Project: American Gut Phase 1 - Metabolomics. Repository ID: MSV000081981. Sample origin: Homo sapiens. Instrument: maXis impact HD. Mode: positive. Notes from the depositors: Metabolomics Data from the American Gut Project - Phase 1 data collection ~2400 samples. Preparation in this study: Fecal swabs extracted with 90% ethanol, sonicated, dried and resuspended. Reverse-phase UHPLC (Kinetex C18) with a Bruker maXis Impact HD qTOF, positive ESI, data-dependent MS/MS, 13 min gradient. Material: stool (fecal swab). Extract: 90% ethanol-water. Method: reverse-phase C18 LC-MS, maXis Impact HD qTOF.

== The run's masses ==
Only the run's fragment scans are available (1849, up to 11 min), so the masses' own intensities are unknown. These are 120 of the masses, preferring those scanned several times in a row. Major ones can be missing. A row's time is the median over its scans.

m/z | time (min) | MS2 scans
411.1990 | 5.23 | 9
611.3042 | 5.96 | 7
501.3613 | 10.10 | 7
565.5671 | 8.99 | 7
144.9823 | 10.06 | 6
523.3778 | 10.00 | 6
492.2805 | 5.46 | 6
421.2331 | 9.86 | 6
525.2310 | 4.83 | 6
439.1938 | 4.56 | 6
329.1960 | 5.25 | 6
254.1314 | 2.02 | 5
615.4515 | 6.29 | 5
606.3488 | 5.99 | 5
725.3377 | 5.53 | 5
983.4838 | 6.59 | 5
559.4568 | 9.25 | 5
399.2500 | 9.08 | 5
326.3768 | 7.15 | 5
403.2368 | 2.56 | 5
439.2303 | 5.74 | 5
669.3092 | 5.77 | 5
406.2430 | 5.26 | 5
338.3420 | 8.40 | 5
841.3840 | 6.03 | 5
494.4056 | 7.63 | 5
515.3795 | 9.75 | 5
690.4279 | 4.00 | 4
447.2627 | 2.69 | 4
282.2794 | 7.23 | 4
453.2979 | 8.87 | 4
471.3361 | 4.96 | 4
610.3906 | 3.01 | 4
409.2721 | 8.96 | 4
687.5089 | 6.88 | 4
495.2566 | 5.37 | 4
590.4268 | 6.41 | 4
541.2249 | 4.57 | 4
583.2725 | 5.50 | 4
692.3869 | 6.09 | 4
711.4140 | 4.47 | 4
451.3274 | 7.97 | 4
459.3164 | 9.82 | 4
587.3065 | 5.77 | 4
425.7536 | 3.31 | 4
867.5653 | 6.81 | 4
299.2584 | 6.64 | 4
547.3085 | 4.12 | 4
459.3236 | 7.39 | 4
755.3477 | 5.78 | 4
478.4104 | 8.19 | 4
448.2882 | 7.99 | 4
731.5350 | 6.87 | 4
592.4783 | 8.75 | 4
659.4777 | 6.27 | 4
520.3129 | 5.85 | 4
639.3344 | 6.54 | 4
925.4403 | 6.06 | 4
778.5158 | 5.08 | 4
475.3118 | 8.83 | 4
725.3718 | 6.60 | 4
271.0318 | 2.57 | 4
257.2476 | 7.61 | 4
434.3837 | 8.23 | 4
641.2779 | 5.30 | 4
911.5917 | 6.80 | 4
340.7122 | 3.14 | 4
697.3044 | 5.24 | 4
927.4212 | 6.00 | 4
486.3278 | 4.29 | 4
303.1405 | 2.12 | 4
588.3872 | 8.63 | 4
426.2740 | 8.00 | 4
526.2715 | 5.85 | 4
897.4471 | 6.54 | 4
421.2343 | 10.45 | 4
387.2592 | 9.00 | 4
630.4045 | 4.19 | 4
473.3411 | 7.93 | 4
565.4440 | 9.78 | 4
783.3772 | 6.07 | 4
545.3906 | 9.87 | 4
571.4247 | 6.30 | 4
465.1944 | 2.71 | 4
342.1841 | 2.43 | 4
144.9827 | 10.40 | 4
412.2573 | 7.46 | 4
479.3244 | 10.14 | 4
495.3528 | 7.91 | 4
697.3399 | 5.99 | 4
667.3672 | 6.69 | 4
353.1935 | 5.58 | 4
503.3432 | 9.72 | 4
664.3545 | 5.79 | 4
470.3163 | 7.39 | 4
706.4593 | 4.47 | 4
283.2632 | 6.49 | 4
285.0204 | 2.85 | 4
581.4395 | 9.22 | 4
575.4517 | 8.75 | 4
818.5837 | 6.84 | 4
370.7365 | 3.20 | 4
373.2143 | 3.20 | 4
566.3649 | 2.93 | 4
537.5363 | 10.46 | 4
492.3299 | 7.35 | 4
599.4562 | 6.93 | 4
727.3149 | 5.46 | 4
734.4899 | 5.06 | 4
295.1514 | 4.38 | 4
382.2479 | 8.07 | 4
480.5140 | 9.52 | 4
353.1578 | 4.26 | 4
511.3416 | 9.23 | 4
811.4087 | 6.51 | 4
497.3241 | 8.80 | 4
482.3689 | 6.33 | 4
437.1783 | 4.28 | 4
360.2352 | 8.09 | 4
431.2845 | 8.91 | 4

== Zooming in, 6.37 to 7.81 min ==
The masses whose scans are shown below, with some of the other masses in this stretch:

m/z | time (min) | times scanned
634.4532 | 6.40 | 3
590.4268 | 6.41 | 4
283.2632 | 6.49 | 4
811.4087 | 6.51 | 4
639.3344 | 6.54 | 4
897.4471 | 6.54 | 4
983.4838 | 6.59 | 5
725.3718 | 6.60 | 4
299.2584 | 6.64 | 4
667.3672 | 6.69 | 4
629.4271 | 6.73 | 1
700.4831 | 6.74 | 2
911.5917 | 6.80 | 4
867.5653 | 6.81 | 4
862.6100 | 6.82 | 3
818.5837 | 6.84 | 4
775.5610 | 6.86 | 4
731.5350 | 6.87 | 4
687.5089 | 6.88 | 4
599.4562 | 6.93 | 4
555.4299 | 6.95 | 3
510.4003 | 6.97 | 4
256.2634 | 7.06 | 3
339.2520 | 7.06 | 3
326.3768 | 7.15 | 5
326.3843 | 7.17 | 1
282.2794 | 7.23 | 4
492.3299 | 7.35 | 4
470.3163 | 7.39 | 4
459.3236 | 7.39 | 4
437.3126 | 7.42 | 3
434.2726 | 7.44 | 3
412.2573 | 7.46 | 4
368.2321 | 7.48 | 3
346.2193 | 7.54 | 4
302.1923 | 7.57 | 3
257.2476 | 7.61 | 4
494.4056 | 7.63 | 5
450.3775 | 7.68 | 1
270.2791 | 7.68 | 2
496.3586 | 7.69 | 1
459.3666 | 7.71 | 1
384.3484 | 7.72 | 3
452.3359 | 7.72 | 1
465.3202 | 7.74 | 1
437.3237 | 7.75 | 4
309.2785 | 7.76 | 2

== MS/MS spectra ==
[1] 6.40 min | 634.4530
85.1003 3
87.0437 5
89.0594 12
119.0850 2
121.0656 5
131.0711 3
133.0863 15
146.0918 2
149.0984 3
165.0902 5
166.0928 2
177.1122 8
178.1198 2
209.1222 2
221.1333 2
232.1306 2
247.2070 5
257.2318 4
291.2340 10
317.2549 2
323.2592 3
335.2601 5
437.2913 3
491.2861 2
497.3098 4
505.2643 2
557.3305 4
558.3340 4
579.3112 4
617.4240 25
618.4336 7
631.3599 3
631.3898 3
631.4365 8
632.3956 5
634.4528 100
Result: Assigned product ions: 617.4240 C33H61O10+, 165.0902 C10H13O2+, 89.0594 C4H9O2+. Ion formula C33H64NO10+; adduct and structure open. Confidence 1.00. Likely class: Phenol ethers.

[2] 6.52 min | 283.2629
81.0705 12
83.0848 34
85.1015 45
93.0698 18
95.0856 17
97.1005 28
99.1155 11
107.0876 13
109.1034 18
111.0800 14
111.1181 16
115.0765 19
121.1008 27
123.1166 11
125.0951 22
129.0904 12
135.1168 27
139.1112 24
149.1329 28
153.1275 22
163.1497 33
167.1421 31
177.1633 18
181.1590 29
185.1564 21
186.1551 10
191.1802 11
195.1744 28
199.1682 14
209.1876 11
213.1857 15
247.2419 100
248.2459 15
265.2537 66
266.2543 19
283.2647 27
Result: Fragments: 265.2537 C18H33O+, 247.2419 C18H31+, 85.1015 C6H13+, 83.0848 C6H11+. Ion formula C18H35O2+; adduct and structure open. Confidence 1.00.

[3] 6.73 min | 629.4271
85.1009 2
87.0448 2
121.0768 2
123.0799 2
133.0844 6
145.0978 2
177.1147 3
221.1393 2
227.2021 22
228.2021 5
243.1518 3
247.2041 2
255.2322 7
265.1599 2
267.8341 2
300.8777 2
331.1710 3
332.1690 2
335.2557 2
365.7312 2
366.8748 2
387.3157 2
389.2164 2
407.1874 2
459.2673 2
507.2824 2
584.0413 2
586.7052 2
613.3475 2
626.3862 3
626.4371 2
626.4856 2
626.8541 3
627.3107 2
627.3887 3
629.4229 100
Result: Peaks explained: 335.2557 C21H35O3+, 255.2322 C16H31O2+, 85.1009 C6H13+. Tentative composition C34H61O10+.

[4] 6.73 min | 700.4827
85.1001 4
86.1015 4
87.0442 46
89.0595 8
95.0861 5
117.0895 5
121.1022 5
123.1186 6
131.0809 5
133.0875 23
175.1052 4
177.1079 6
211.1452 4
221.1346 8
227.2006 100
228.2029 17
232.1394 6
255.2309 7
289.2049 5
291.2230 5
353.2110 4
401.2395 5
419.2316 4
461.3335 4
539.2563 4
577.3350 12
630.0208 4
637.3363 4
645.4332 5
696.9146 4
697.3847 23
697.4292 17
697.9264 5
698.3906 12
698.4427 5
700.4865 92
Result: Fragments: 227.2006 C14H27O2+, 89.0595 C4H9O2+, 87.0442 C4H7O2+. Ion formula C34H70NO13+; adduct and structure open. Confidence 1.00. Likely class: Fatty Acyls.

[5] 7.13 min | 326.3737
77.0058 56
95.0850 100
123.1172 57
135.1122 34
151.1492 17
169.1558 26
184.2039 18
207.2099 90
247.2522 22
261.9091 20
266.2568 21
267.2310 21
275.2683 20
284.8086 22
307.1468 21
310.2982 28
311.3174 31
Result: Low-mass fragments fit 123.1172 C9H15+, 95.0850 C7H11+. Formula: undetermined. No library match.

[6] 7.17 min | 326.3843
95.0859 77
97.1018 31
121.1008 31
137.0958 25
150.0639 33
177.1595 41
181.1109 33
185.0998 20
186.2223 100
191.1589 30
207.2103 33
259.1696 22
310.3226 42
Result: Low-mass fragments fit 121.1008 C9H13+, 97.1018 C7H13+, 95.0859 C7H11+. Formula: undetermined. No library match.

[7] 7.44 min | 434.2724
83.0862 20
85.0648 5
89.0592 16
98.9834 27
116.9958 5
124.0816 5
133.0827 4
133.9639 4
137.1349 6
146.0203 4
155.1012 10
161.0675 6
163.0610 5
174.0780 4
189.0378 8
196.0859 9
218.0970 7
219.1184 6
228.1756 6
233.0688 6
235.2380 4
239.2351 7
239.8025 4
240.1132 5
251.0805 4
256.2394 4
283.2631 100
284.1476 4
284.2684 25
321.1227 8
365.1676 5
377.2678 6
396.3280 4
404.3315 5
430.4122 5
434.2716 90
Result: Low-mass fragments fit 89.0592 C4H9O2+, 83.0862 C6H11+. Often a marker: 89.0592 (polyethylene glycol unit); isomers are possible. Formula: undetermined. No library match.

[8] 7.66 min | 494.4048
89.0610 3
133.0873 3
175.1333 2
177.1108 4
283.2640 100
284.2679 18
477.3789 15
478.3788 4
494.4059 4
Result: Mass differences fit NH3 to 477.3789. Ion formula C26H56NO7+; adduct and structure open. Some main peaks are unassigned, so the spectrum may be mixed.

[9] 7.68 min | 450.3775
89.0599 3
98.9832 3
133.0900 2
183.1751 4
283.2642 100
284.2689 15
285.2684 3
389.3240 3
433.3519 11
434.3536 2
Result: Mass differences fit NH3 to 433.3519. Ion formula C24H52NO6+; adduct and structure open. Some main peaks are unassigned, so the spectrum may be mixed.

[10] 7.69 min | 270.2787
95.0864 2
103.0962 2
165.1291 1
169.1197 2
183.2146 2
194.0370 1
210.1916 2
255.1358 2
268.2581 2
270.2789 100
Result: Ion formula C17H36NO+; adduct and structure open. A better scan would help confirm this.

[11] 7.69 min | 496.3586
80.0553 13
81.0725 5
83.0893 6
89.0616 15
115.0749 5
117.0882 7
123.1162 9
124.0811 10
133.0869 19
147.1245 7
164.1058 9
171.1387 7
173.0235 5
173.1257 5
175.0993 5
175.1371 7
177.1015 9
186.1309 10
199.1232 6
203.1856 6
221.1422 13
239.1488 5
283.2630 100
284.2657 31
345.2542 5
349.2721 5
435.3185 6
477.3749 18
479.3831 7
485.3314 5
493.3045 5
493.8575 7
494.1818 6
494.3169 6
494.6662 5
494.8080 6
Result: Low-mass fragments fit 147.1245 C5H15N4O+, 123.1162 C9H15+. Formula: undetermined. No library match.

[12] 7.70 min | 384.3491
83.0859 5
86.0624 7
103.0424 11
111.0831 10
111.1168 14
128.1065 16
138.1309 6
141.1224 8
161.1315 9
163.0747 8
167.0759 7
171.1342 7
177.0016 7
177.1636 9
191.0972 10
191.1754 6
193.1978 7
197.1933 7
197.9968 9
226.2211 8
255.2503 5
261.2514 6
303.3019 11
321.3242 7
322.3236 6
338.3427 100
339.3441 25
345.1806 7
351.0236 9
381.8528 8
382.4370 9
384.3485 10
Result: Mass differences fit CH2O2 to 338.3427. Ion formula C23H46NO3+; adduct and structure open. A better scan would help confirm this. Confidence 0.96.

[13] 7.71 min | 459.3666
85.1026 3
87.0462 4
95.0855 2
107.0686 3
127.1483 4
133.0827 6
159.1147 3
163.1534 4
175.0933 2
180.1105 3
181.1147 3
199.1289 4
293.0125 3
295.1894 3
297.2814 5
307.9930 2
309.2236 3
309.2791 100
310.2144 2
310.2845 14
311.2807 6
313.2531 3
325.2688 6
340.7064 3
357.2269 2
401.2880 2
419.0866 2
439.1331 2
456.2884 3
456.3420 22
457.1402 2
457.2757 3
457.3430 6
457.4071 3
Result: Likely formula C26H50O6 ([M+H]+, ion C26H51O6+). Confidence 0.80. Likely class: Fatty Acyls.

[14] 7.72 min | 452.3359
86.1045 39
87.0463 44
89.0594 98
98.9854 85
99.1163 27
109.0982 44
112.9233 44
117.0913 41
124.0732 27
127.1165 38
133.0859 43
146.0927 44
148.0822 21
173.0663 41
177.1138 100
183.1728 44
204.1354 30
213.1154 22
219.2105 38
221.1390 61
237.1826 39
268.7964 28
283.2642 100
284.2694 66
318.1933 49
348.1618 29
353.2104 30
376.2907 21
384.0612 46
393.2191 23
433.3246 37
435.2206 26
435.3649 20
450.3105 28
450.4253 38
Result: Peaks explained: 283.2642 C18H35O2+, 117.0913 C6H13O2+. Tentative composition C26H46NO5+.

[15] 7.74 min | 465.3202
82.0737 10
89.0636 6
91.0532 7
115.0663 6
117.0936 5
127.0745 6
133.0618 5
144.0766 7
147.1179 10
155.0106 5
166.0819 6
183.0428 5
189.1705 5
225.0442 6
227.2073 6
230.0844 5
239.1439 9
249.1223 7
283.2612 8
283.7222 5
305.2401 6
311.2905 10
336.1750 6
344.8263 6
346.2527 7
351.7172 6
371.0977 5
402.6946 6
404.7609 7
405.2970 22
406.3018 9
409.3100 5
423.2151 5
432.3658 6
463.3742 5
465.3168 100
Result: Mass differences fit C2H4O2 to 405.2970. Tentative composition C27H45O6+. A better scan would help confirm this.

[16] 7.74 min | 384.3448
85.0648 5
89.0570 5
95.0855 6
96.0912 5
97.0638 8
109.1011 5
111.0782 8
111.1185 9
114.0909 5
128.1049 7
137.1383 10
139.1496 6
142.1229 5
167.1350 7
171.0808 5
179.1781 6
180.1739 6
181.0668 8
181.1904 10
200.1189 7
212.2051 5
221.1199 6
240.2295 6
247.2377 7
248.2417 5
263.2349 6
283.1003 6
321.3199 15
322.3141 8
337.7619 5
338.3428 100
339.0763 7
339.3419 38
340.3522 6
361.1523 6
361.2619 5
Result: Likely formula C23H45NO3 ([M+H]+, ion C23H46NO3+). A better scan would help confirm this. Confidence 0.74.

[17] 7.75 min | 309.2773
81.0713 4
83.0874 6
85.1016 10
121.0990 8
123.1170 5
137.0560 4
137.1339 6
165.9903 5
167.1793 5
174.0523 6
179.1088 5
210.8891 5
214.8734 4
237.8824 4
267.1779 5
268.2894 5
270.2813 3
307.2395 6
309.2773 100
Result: Ion formula C20H37O2+; adduct and structure open. A better scan would help confirm this.

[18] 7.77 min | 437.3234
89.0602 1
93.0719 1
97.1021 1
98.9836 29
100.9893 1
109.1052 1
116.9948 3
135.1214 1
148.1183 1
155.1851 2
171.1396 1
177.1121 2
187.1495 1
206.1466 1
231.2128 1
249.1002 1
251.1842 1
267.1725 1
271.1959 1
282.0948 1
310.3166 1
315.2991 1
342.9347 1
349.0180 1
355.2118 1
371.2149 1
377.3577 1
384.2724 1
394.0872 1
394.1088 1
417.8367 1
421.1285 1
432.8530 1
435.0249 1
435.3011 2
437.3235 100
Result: Tentative composition C24H46NaO5+. Another ion of the same compound would help confirm this. Confidence 0.59.

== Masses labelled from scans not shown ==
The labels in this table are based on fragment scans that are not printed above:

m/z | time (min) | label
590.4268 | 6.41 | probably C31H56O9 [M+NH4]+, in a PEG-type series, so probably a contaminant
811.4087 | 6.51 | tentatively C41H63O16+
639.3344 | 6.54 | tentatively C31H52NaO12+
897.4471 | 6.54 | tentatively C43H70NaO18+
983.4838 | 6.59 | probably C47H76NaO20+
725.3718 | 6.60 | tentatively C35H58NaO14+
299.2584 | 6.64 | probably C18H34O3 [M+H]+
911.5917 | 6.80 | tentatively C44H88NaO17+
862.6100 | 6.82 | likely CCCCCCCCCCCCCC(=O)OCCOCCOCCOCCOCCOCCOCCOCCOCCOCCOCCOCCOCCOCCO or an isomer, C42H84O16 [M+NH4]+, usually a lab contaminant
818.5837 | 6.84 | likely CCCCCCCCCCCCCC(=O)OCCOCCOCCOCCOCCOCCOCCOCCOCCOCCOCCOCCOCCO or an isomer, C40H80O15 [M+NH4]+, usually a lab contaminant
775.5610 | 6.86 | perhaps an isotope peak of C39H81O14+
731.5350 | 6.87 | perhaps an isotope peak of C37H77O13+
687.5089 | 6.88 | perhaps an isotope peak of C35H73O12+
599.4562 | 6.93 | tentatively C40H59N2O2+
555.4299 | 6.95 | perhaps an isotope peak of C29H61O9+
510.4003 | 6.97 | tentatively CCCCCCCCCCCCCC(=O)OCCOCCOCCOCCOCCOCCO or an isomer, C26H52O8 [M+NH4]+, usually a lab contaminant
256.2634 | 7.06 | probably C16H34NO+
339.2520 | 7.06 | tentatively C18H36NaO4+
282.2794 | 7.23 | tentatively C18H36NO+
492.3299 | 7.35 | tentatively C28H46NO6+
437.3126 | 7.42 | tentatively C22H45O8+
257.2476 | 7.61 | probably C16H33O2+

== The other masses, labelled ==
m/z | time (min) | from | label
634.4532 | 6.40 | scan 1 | C33H64NO10+, in a PEG-type series, so probably a contaminant
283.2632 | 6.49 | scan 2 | C18H35O2+
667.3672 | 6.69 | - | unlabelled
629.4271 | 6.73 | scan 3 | tentatively C34H61O10+
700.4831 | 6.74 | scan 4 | C34H70NO13+
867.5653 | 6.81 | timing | probably [M+Na]+ of the molecule that gives 862.6100 (C42H84O16), usually a lab contaminant
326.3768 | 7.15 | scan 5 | unlabelled
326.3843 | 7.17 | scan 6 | unlabelled
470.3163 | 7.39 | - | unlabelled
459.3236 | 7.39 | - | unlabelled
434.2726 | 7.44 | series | probably an ethoxylated polymer, in a series 44.026 Da apart in neutral mass
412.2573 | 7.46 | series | probably an ethoxylated polymer, in a series 44.026 Da apart in neutral mass
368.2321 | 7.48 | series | probably an ethoxylated polymer, in a series 44.026 Da apart in neutral mass
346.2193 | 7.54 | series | probably an ethoxylated polymer, in a series 44.026 Da apart in neutral mass
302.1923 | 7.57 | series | probably an ethoxylated polymer, in a series 44.026 Da apart in neutral mass
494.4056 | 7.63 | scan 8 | probably C26H56NO7+ (the spectrum may be mixed)
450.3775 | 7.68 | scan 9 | probably C24H52NO6+ (the spectrum may be mixed)
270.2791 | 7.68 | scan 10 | probably C17H36NO+
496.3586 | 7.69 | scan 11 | unlabelled
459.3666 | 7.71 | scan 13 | probably C26H50O6 [M+H]+
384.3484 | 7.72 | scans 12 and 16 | probably C23H45NO3 [M+H]+
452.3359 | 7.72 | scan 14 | tentatively C26H46NO5+
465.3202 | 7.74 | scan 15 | tentatively C27H45O6+
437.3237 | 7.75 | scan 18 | tentatively C24H46NaO5+
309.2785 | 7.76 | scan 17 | probably C20H37O2+

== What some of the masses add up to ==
- At 6.82 min, 2 masses probably come from one molecule, likely CCCCCCCCCCCCCC(=O)OCCOCCOCCOCCOCCOCCOCCOCCOCCOCCOCCOCCOCCOCCO or an isomer (C42H84O16), usually a lab contaminant: 862.6100 [M+NH4]+ and 867.5653 [M+Na]+.